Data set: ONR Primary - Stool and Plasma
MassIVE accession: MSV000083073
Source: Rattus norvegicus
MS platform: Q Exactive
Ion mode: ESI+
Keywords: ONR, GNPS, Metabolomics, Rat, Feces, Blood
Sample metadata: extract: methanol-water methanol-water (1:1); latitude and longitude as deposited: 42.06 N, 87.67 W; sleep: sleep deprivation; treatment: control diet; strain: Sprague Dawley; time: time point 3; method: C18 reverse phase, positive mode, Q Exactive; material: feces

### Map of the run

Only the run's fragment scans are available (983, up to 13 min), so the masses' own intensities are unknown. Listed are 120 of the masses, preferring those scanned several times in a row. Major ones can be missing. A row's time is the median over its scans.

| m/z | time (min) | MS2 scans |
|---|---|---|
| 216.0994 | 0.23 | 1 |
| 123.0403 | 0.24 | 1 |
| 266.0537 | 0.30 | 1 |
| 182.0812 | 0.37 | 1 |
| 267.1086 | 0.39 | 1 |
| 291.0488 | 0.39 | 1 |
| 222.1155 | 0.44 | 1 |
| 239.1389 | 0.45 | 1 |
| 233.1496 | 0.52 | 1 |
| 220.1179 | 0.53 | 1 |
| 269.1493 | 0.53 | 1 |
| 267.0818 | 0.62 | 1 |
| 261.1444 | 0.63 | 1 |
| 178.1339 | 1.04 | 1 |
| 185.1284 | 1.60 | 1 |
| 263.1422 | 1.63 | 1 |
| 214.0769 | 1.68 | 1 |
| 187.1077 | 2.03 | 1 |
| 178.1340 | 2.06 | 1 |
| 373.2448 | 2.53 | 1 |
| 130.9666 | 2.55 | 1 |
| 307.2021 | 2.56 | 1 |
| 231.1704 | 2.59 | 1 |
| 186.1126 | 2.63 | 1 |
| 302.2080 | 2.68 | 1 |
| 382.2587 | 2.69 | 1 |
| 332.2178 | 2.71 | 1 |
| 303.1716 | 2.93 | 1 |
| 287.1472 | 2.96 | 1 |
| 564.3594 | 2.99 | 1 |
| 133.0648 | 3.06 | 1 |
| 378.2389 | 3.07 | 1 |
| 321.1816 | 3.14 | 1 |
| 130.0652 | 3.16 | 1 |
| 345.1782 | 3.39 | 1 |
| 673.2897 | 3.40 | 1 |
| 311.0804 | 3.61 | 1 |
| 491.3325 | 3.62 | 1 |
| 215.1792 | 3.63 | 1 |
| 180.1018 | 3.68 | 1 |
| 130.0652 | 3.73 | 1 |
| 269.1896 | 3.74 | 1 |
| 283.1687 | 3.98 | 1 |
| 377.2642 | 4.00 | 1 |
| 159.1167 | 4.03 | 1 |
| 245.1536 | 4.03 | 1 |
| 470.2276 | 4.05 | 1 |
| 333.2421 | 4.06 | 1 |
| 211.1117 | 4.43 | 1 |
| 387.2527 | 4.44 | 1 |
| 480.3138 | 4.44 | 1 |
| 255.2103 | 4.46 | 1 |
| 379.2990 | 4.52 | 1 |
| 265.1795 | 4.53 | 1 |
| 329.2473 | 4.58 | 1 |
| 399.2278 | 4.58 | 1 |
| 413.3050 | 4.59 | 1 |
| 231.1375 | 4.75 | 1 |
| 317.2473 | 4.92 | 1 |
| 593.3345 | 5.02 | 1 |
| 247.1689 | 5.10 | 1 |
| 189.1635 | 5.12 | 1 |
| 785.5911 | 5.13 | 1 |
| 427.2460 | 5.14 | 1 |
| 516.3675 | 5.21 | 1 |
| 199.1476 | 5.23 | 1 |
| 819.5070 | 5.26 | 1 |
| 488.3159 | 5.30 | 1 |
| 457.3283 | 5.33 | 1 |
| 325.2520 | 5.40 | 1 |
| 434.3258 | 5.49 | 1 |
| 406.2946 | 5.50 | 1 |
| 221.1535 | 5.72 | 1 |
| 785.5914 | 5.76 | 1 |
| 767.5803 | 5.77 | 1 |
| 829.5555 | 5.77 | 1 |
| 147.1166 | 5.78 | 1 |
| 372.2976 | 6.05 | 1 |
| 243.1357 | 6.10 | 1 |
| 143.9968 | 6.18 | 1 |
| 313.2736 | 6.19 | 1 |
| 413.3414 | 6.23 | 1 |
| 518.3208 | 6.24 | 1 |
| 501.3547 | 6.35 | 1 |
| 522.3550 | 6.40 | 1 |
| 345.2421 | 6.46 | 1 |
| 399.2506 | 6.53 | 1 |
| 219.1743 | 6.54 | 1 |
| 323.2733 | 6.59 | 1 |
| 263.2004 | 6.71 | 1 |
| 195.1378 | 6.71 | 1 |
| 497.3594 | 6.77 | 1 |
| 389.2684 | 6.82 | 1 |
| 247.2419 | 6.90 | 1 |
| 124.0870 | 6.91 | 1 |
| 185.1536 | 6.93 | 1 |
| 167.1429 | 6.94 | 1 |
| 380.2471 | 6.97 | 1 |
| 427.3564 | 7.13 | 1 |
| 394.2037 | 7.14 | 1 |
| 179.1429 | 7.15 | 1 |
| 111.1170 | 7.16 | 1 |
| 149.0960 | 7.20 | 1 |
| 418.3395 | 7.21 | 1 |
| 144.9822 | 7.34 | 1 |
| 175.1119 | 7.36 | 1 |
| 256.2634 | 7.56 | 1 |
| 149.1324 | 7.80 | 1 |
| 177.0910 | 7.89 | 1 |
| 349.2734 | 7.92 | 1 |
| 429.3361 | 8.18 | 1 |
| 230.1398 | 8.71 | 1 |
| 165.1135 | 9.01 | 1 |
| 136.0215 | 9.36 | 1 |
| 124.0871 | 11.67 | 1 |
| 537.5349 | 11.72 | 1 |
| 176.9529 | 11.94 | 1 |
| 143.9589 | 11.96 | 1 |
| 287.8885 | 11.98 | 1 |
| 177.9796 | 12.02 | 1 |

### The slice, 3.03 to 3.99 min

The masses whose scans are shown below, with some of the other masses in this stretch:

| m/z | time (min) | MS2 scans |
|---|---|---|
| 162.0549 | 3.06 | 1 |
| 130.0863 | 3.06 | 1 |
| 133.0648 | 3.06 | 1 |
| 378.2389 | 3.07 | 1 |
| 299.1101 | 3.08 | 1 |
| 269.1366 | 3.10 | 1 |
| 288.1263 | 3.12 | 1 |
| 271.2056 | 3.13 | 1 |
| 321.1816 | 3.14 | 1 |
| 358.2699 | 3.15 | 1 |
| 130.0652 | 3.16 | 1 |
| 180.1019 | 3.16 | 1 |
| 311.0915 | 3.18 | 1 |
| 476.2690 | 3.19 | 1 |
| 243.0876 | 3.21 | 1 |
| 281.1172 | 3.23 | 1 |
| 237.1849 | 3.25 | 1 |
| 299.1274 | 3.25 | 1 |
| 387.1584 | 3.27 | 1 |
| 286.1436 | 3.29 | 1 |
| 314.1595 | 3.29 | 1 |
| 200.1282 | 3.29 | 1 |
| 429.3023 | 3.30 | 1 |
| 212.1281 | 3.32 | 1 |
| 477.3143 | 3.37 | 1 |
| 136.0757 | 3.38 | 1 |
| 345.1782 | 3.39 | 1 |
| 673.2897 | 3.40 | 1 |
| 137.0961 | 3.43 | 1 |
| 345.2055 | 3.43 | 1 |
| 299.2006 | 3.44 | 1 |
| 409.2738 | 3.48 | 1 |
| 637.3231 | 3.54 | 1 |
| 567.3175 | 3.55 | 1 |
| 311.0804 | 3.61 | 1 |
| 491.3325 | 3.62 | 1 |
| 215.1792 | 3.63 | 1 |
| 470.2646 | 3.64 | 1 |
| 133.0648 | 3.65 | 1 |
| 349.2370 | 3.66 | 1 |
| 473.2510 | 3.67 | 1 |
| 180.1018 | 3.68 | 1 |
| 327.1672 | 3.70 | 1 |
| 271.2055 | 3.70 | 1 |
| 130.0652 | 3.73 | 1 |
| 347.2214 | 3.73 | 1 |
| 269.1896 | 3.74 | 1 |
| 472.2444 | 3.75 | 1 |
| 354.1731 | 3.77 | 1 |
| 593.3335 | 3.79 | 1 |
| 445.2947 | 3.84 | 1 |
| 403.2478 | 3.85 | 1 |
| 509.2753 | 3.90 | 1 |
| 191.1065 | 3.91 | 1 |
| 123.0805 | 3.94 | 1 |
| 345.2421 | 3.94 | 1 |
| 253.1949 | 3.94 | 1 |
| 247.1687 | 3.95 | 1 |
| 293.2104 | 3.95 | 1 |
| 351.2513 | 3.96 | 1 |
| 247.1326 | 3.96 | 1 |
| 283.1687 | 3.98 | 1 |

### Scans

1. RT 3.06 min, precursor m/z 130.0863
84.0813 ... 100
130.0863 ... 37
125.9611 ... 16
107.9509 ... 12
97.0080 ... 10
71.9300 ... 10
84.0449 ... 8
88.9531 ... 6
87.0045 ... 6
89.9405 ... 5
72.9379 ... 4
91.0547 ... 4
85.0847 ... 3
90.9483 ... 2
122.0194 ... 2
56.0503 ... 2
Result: Likely formula C6H11NO2 ([M+H]+, ion C6H12NO2+). Class: Carboxylic acids and derivatives.
Candidates for C6H11NO2 [M+H]+, with the chance of each:
Pipecolic acid, O=C(O)C1CCCCN1 0.37
N-Methyl-L-proline, CN1CCCC1C(=O)O 0.04
none of these 0.59
Annotated peaks:
130.0863 C6H12NO2+ precursor
84.0813 C5H10N+ (loss of CH2O2)
84.0449 C4H6NO+ (loss of C2H6O)

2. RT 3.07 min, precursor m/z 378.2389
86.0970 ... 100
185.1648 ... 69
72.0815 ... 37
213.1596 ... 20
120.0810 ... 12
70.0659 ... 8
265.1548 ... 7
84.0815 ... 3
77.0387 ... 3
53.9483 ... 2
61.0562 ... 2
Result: Likely formula C20H31N3O4 ([M+H]+, ion C20H32N3O4+). Class: Polypeptides.
Candidates for C20H31N3O4 [M+H]+, with the chance of each:
Ile-Val-Phe, CCC(C)C(N)C(=O)NC(C(=O)NC(Cc1ccccc1)C(=O)O)C(C)C 0.44
Leu-Val-Phe, CC(C)CC(N)C(=O)NC(C(=O)NC(Cc1ccccc1)C(=O)O)C(C)C 0.04
Val-Ile-Phe, CCC(C)C(NC(=O)C(N)C(C)C)C(=O)NC(Cc1ccccc1)C(=O)O 0.03
none of these 0.49
Annotated peaks:
265.1548 C14H21N2O3+
213.1596 C11H21N2O2+
185.1648 C10H21N2O+
120.0810 C8H10N+
86.0970 C5H12N+
72.0815 C4H10N+
70.0659 C4H8N+

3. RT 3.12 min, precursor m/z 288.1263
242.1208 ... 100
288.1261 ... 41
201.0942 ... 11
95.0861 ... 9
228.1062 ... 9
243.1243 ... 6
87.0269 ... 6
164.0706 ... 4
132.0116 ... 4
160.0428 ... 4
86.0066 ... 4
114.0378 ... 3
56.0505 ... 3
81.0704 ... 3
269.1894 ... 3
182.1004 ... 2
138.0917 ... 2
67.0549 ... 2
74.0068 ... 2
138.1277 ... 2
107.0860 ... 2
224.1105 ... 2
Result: The ion is C13H22NO4S+. Class: Carboxylic acids and derivatives.
Annotated peaks:
288.1261 C13H22NO4S+ precursor
242.1208 C12H20NO2S+ (loss of CH2O2)
228.1062 C11H18NO2S+ (loss of C2H4O2)
201.0942 C10H17O2S+ (loss of C3H5NO2)
164.0706 C9H10NO2+
95.0861 C7H11+
87.0269 C4H7S+

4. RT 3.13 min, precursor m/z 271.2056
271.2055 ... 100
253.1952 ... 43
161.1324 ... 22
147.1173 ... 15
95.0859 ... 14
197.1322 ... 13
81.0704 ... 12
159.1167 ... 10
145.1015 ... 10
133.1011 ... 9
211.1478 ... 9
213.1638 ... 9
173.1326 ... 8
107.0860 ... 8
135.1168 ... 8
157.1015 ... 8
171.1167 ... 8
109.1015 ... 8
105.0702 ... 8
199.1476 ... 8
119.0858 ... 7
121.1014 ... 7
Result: The ion is C19H27O+. Class: Steroids and steroid derivatives.
Annotated peaks:
271.2055 C19H27O+ precursor
253.1952 C19H25+ (loss of H2O)
213.1638 C16H21+ (loss of C3H6O)
211.1478 C16H19+ (loss of C3H8O)
199.1476 C15H19+ (loss of C4H8O)
197.1322 C15H17+ (loss of C4H10O)
173.1326 C13H17+ (loss of C6H10O)
171.1167 C13H15+
161.1324 C12H17+
159.1167 C12H15+
157.1015 C12H13+
147.1173 C11H15+
145.1015 C11H13+
135.1168 C10H15+
133.1011 C10H13+
121.1014 C9H13+
119.0858 C9H11+
109.1015 C8H13+
107.0860 C8H11+
105.0702 C8H9+
95.0859 C7H11+
81.0704 C6H9+

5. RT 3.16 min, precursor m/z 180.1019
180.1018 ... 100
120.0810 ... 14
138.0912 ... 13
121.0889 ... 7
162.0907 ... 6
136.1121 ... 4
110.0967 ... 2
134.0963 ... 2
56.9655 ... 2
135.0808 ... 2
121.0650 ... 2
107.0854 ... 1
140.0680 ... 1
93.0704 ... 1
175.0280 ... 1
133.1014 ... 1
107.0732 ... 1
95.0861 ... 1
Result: The ion is C10H14NO2+.
Annotated peaks:
180.1018 C10H14NO2+ precursor
162.0907 C10H12NO+ (loss of H2O)
138.0912 C8H12NO+ (loss of C2H2O)
136.1121 C9H14N+ (loss of CO2)
135.0808 C9H11O+ (loss of CH3NO)
134.0963 C9H12N+ (loss of CH2O2)
121.0889 C8H11N+•
121.0650 C8H9O+ (loss of C2H5NO)
120.0810 C8H10N+ (loss of C2H4O2)
110.0967 C7H12N+ (loss of C3H2O2)
107.0854 C8H11+ (loss of C2H3NO2)
95.0861 C7H11+ (loss of C3H3NO2)
93.0704 C7H9+ (loss of C3H5NO2)

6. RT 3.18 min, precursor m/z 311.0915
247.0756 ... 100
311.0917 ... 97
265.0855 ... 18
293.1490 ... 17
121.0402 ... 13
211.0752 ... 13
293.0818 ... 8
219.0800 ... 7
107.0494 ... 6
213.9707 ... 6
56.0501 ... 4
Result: Likely formula C18H14O5 ([M+H]+, ion C18H15O5+).
Annotated peaks:
311.0917 C18H15O5+ precursor
293.0818 C18H13O4+ (loss of H2O)
265.0855 C17H13O3+ (loss of CH2O2)
247.0756 C17H11O2+ (loss of CH2O2 + H2O)
219.0800 C16H11O+ (loss of C2H4O4)
211.0752 C14H11O2+
107.0494 C7H7O+

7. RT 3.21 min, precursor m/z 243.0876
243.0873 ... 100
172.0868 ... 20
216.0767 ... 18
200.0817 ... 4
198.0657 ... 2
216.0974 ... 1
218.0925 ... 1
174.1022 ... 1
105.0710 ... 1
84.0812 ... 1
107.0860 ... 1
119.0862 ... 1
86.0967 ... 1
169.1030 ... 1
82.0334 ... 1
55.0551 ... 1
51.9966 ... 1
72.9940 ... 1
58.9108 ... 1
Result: [M+H]+ of C12H10N4O2: lumichrome, Cc1cc2nc3[nH]c(=O)[nH]c(=O)c3nc2cc1C. Class: Pteridines and derivatives.
Candidates for C12H10N4O2 [M+H]+, with the chance of each:
lumichrome, Cc1cc2nc3[nH]c(=O)[nH]c(=O)c3nc2cc1C 0.93
none of these 0.07
Annotated peaks:
243.0873 C12H11N4O2+ precursor
216.0767 C11H10N3O2+ (loss of HCN)
200.0817 C11H10N3O+ (loss of HNCO)
198.0657 C11H8N3O+ (loss of CH3NO)
172.0868 C10H10N3+ (loss of C2HNO2)
119.0862 C9H11+
105.0710 C8H9+

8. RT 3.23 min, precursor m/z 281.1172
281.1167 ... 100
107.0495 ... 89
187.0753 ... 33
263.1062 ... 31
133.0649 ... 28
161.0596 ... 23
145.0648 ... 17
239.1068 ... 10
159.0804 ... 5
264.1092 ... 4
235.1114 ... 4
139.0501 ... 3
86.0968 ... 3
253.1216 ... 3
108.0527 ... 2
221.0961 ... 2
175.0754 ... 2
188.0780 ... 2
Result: The ion is C18H17O3+.
Annotated peaks:
281.1167 C18H17O3+ precursor
263.1062 C18H15O2+ (loss of H2O)
239.1068 C16H15O2+ (loss of C2H2O)
235.1114 C17H15O+ (loss of CH2O2)
187.0753 C12H11O2+ (loss of C6H6O)
161.0596 C10H9O2+
159.0804 C11H11O+
145.0648 C10H9O+
133.0649 C9H9O+
107.0495 C7H7O+

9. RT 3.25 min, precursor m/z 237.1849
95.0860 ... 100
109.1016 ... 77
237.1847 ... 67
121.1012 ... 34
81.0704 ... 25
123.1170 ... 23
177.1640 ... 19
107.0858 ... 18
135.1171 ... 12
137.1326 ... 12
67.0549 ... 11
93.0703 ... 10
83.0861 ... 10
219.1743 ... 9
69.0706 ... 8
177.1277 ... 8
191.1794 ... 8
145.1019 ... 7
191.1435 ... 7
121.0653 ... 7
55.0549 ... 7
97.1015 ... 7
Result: The ion is C15H25O2+.
Candidates, with the chance of each:
farnesoic acid, CC(C)=CCCC(C)=CCCC(C)=CC(=O)O as [M+H]+ 0.07
CC(=CC(=O)O)CCC1C(C)(C)CCCC1(C)O as [M+H-H2O]+ 0.03
none of these 0.90
Annotated peaks:
237.1847 C15H25O2+ precursor
219.1743 C15H23O+ (loss of H2O)
191.1794 C14H23+ (loss of CH2O2)
191.1435 C13H19O+ (loss of C2H6O)
177.1640 C13H21+ (loss of C2H4O2)
177.1277 C12H17O+ (loss of C3H8O)
137.1326 C10H17+
135.1171 C10H15+
123.1170 C9H15+
121.1012 C9H13+
121.0653 C8H9O+
109.1016 C8H13+
107.0858 C8H11+
97.1015 C7H13+
95.0860 C7H11+
93.0703 C7H9+
83.0861 C6H11+
81.0704 C6H9+
69.0706 C5H9+
67.0549 C5H7+
55.0549 C4H7+

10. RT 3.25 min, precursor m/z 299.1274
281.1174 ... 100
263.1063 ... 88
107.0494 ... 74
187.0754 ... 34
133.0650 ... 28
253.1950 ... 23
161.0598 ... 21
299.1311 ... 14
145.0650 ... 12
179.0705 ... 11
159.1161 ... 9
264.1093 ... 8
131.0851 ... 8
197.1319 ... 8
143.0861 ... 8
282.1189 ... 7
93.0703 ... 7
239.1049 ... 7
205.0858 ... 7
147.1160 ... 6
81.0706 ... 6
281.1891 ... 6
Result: [M+H]+ of C18H18O4. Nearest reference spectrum Enterolactone, O=C1OCC(Cc2cccc(O)c2)C1Cc1cccc(O)c1; the fit is partial, so an isomer is as likely. Class: Lignans, neolignans and related compounds / Furanoid lignans.
Annotated peaks:
299.1311 C18H19O4+ precursor
281.1174 C18H17O3+ (loss of H2O)
263.1063 C18H15O2+ (loss of 2 H2O)
205.0858 C12H13O3+ (loss of C6H6O)
187.0754 C12H11O2+
179.0705 C10H11O3+
161.0598 C10H9O2+
145.0650 C10H9O+
133.0650 C9H9O+
107.0494 C7H7O+

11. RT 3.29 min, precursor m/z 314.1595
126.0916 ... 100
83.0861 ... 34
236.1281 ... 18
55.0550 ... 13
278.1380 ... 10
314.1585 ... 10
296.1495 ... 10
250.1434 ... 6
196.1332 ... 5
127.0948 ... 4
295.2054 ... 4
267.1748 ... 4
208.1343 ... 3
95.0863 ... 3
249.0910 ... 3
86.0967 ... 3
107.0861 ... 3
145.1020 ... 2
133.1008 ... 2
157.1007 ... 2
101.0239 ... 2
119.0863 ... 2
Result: The ion is C15H24NO6+. Class: Carboxylic acids and derivatives.
Annotated peaks:
314.1585 C15H24NO6+ precursor
296.1495 C15H22NO5+ (loss of H2O)
250.1434 C14H20NO3+ (loss of CH2O2 + H2O)
236.1281 C13H18NO3+ (loss of C2H6O3)
196.1332 C11H18NO2+
126.0916 C7H12NO+
83.0861 C6H11+
55.0550 C4H7+

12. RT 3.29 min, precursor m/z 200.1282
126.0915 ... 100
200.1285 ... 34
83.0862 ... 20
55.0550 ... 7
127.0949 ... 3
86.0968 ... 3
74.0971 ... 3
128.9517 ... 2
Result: Likely formula C10H17NO3 ([M+H]+, ion C10H18NO3+).
Annotated peaks:
200.1285 C10H18NO3+ precursor
126.0915 C7H12NO+ (loss of C3H6O2)
83.0862 C6H11+
55.0550 C4H7+

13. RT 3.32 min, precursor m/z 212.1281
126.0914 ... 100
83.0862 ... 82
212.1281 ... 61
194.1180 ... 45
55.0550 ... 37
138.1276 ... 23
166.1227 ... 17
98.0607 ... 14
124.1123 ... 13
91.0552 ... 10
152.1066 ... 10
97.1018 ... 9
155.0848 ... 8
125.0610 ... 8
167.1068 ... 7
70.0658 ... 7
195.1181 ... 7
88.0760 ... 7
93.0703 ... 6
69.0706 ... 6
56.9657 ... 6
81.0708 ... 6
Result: The ion is C11H18NO3+.
Annotated peaks:
212.1281 C11H18NO3+ precursor
194.1180 C11H16NO2+ (loss of H2O)
167.1068 C10H15O2+ (loss of CH3NO)
166.1227 C10H16NO+ (loss of CH2O2)
152.1066 C9H14NO+ (loss of C2H4O2)
138.1276 C9H16N+ (loss of C2H2O3)
126.0914 C7H12NO+ (loss of C4H6O2)
124.1123 C8H14N+ (loss of C3H4O3)
98.0607 C5H8NO+
97.1018 C7H13+
93.0703 C7H9+
91.0552 C7H7+
88.0760 C4H10NO+
83.0862 C6H11+
81.0708 C6H9+
70.0658 C4H8N+
69.0706 C5H9+
55.0550 C4H7+

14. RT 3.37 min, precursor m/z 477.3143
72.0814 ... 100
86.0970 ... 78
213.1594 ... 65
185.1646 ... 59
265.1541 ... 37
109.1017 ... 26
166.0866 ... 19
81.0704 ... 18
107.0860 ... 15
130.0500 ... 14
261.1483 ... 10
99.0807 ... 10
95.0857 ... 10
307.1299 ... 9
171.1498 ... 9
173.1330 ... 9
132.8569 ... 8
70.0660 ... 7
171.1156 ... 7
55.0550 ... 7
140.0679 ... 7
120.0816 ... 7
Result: Candidate ion formulas, none certain: C27H45N2O3S+, score 0.50. Top candidate: [M+H]+ of C27H44N2O3S. Under C27H45N2O3S+: assigned product ions: 261.1483 C16H21O3+, 213.1594 C11H21N2O2+, 185.1646 C10H21N2O+, 173.1330 C13H17+, 171.1498 C9H19N2O+, 166.0866 C9H12NO2+, 130.0500 C5H8NO3+, 120.0816 C8H10N+, 109.1017 C8H13+, 107.0860 C8H11+, 99.0807 C6H11O+, 95.0857 C7H11+, 86.0970 C5H12N+, 81.0704 C6H9+, 72.0814 C4H10N+, 70.0660 C4H8N+, 55.0550 C4H7+.

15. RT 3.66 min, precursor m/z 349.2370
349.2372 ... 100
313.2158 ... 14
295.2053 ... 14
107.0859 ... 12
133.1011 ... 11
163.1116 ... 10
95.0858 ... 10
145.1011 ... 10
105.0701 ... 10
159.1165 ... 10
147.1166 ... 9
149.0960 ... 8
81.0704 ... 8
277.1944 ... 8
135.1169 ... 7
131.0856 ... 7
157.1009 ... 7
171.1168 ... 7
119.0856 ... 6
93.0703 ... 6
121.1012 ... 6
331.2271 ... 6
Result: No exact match. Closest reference: a known compound, CC(CCC(=O)O)C1CCC2C3C(=O)C(O)C4CC(O)CCC4(C)C3CCC12C ([M+H]+ 407.2792), shifted by -58.0419 (-C3H6O). Ion C21H33O4+, neutral C21H32O4. The scaffold is a hypothesis.
Annotated peaks:
349.2372 C21H33O4+ precursor
331.2271 C21H31O3+ (loss of H2O)
313.2158 C21H29O2+ (loss of 2 H2O)
295.2053 C21H27O+ (loss of 3 H2O)
171.1168 C13H15+
163.1116 C11H15O+
159.1165 C12H15+
157.1009 C12H13+
147.1166 C11H15+
145.1011 C11H13+
135.1169 C10H15+
133.1011 C10H13+
131.0856 C10H11+
121.1012 C9H13+
119.0856 C9H11+
107.0859 C8H11+
105.0701 C8H9+
95.0858 C7H11+
93.0703 C7H9+
81.0704 C6H9+

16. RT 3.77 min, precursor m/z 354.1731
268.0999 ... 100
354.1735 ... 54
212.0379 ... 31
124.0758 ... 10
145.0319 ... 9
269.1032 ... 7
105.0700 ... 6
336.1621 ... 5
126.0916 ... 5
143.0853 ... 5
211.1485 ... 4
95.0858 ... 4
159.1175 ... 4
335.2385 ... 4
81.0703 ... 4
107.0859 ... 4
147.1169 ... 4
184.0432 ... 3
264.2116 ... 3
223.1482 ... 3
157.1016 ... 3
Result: Ion formula probably C18H28NO4S+.
Annotated peaks:
354.1735 C18H28NO4S+ precursor
268.0999 C13H18NO3S+ (loss of C5H10O)
212.0379 C9H10NO3S+
211.1485 C16H19+
145.0319 C6H9O2S+
143.0853 C11H11+
126.0916 C7H12NO+
124.0758 C7H10NO+
105.0700 C8H9+

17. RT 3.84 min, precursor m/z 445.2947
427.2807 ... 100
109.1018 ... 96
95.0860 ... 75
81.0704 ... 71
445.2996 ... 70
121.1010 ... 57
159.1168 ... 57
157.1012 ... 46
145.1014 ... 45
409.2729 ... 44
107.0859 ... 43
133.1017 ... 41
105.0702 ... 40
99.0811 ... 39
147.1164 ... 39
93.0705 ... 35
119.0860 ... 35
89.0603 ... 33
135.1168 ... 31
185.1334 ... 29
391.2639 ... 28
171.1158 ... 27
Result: The ion is C27H41O5+.
Annotated peaks:
445.2996 C27H41O5+ precursor
391.2639 C27H35O2+ (loss of 3 H2O)
185.1334 C14H17+
159.1168 C12H15+
157.1012 C12H13+
147.1164 C11H15+
145.1014 C11H13+
135.1168 C10H15+
133.1017 C10H13+
121.1010 C9H13+
119.0860 C9H11+
109.1018 C8H13+
107.0859 C8H11+
105.0702 C8H9+
99.0811 C6H11O+
95.0860 C7H11+
93.0705 C7H9+
81.0704 C6H9+

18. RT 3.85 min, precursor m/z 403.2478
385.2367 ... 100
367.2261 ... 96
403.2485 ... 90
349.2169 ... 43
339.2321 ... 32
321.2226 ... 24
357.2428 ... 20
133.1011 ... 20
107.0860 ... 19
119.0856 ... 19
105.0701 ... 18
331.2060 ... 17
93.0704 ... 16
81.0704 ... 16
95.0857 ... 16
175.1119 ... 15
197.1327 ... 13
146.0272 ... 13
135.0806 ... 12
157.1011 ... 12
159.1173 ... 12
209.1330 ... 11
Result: C24H34O5, [M+H]+: Dehydrocholic acid or an isomer (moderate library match). CC(CCC(=O)O)C1CCC2C3C(=O)CC4CC(=O)CCC4(C)C3CC(=O)C12C. Belongs to Lipids and lipid-like molecules > Steroids and steroid derivatives.
Annotated peaks:
403.2485 C24H35O5+ precursor
385.2367 C24H33O4+ (loss of H2O)
367.2261 C24H31O3+ (loss of 2 H2O)
349.2169 C24H29O2+ (loss of 3 H2O)
339.2321 C23H31O2+ (loss of CH2O2 + H2O)
321.2226 C23H29O+
209.1330 C16H17+
197.1327 C15H17+
159.1173 C12H15+
157.1011 C12H13+
133.1011 C10H13+
119.0856 C9H11+
107.0860 C8H11+
105.0701 C8H9+
95.0857 C7H11+
93.0704 C7H9+
81.0704 C6H9+

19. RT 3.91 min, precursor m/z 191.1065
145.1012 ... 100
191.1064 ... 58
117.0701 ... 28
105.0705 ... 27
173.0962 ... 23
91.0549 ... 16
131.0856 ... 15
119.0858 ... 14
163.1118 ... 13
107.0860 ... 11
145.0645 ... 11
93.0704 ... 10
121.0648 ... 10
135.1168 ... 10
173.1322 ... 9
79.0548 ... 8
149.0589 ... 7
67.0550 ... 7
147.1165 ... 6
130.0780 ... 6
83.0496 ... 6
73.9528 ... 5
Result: C12H14O2, [M+H]+: CCC=Cc1oc(O)c2c1CCC=C2 or an isomer (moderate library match).
Annotated peaks:
191.1064 C12H15O2+ precursor
173.0962 C12H13O+ (loss of H2O)
163.1118 C11H15O+ (loss of CO)
145.1012 C11H13+ (loss of CH2O2)
145.0645 C10H9O+ (loss of C2H6O)
135.1168 C10H15+ (loss of C2O2)
131.0856 C10H11+ (loss of C2H4O2)
121.0648 C8H9O+ (loss of C4H6O)
119.0858 C9H11+ (loss of C3H4O2)
117.0701 C9H9+ (loss of C3H6O2)
107.0860 C8H11+ (loss of C4H4O2)
105.0705 C8H9+ (loss of C4H6O2)
93.0704 C7H9+ (loss of C5H6O2)
91.0549 C7H7+
79.0548 C6H7+
67.0550 C5H7+

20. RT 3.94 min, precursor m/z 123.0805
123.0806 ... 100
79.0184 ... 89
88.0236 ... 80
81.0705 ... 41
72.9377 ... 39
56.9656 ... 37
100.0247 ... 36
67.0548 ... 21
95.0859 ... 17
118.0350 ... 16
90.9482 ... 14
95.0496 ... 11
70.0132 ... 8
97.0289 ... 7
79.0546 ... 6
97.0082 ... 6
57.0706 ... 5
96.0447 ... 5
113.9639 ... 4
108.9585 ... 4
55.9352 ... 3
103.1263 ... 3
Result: The ion is C8H11O+. Possibly formed in the source.

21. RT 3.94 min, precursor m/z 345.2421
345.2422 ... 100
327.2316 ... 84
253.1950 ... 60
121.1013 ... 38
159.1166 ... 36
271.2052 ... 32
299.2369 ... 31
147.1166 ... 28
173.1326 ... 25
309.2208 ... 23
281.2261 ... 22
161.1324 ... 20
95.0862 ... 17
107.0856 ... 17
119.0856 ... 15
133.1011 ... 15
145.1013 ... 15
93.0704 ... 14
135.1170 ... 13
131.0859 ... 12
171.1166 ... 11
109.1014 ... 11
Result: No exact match. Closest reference: 3-alpha-7-beta-12-keto, CC(CCC(=O)O)C1CCC2C3C(O)CC4CC(O)CCC4(C)C3CC(=O)C12C ([M+H-2H2O]+ 371.2581), shifted by -26.0157 (-C2H2). Ion formula C22H33O3+. The link is tentative.
Annotated peaks:
345.2422 C22H33O3+ precursor
327.2316 C22H31O2+ (loss of H2O)
309.2208 C22H29O+ (loss of 2 H2O)
299.2369 C21H31O+ (loss of CH2O2)
281.2261 C21H29+ (loss of CH2O2 + H2O)
253.1950 C19H25+ (loss of C3H8O3)
173.1326 C13H17+
171.1166 C13H15+
161.1324 C12H17+
159.1166 C12H15+
147.1166 C11H15+
145.1013 C11H13+
135.1170 C10H15+
133.1011 C10H13+
131.0859 C10H11+
121.1013 C9H13+
119.0856 C9H11+
109.1014 C8H13+
107.0856 C8H11+
95.0862 C7H11+
93.0704 C7H9+

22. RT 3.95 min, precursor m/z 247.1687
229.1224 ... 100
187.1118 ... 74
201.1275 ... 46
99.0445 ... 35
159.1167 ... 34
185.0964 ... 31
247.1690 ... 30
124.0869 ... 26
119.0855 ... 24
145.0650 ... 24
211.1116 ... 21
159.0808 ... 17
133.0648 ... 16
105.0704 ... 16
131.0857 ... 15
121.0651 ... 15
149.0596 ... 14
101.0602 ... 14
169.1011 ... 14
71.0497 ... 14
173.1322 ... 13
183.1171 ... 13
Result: Ion formula probably C16H23O2+. A better scan would help confirm this.
Annotated peaks:
247.1690 C16H23O2+ precursor
201.1275 C14H17O+ (loss of C2H6O)
187.1118 C13H15O+ (loss of C3H8O)
185.0964 C13H13O+
183.1171 C14H15+
173.1322 C13H17+ (loss of C3H6O2)
169.1011 C13H13+
159.1167 C12H15+ (loss of C4H8O2)
159.0808 C11H11O+ (loss of C5H12O)
149.0596 C9H9O2+ (loss of C7H14)
145.0650 C10H9O+
133.0648 C9H9O+
131.0857 C10H11+
121.0651 C8H9O+
119.0855 C9H11+
105.0704 C8H9+
101.0602 C5H9O2+
99.0445 C5H7O2+
71.0497 C4H7O+

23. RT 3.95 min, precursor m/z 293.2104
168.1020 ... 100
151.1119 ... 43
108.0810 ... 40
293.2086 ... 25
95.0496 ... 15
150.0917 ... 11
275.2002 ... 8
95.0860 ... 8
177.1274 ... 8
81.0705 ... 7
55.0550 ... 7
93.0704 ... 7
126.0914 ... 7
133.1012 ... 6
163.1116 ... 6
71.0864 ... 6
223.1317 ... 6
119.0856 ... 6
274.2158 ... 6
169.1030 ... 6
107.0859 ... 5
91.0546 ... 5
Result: The ion is C18H29O3+. Much of the strong signal is not assigned to this ion.

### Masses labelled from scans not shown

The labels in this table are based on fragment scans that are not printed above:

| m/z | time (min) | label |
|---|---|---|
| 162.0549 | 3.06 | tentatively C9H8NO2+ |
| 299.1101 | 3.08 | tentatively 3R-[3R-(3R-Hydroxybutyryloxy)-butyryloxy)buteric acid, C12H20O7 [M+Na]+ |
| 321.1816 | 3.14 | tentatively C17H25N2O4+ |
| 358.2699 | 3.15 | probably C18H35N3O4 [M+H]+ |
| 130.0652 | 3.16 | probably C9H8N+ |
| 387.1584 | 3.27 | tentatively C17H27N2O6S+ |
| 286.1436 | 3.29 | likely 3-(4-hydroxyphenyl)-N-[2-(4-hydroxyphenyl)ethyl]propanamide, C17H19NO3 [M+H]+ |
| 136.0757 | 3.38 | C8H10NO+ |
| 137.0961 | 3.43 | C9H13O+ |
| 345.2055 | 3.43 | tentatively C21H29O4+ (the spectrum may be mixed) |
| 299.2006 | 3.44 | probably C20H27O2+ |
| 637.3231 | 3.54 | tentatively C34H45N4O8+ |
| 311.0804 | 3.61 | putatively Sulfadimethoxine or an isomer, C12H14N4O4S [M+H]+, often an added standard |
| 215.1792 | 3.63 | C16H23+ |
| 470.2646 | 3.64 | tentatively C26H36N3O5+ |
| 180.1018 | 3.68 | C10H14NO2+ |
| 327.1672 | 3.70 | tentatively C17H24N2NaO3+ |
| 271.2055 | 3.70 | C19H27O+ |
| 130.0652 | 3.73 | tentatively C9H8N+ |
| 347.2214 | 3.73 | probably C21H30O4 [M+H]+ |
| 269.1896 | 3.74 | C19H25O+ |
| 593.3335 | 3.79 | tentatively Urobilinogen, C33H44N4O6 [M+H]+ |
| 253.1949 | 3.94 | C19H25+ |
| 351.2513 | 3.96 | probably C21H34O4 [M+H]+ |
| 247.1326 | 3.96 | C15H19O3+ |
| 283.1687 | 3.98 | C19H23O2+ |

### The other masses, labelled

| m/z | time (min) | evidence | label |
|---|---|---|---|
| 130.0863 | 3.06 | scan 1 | probably C6H11NO2 [M+H]+ |
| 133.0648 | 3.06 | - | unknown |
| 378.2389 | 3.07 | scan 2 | probably C20H31N3O4 [M+H]+ |
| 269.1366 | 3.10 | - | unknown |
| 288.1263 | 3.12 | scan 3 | C13H22NO4S+ |
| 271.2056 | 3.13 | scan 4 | C19H27O+ |
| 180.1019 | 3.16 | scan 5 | C10H14NO2+ |
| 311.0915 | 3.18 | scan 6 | probably C18H14O5 [M+H]+ |
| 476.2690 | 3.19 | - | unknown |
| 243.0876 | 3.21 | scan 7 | lumichrome, C12H10N4O2 [M+H]+ |
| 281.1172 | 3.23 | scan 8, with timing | probably [M+H-H2O]+ of the molecule that gives 299.1274 (tentatively Enterolactone or an isomer) |
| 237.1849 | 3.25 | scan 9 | C15H25O2+ |
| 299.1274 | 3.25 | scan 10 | tentatively Enterolactone or an isomer, C18H18O4 [M+H]+ |
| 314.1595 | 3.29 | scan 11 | C15H24NO6+ |
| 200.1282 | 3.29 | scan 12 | probably C10H17NO3 [M+H]+ |
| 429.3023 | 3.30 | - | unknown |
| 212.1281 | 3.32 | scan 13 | C11H18NO3+ |
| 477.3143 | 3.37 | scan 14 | unknown |
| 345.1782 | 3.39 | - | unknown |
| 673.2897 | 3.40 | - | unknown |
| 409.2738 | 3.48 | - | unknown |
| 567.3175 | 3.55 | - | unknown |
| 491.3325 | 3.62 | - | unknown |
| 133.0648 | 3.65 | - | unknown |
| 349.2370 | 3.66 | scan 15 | probably C21H32O4 [M+H]+ |
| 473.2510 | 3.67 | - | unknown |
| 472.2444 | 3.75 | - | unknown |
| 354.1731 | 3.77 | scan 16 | tentatively C18H28NO4S+ |
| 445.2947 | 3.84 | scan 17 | C27H41O5+ |
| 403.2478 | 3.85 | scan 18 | tentatively Dehydrocholic acid or an isomer, C24H34O5 [M+H]+ |
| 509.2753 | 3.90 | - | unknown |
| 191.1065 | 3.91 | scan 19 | tentatively CCC=Cc1oc(O)c2c1CCC=C2 or an isomer, C12H14O2 [M+H]+ |
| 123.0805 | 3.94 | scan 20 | probably C8H11O+ |
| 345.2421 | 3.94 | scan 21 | C22H33O3+ |
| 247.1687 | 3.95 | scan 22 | tentatively C16H23O2+ |
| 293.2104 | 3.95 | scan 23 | probably C18H29O3+ (the spectrum may be mixed) |

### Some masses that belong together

- At 3.25 min, 2 masses probably come from one molecule, tentatively Enterolactone or an isomer (C18H18O4): 299.1274 [M+H]+ and 281.1172 [M+H-H2O]+.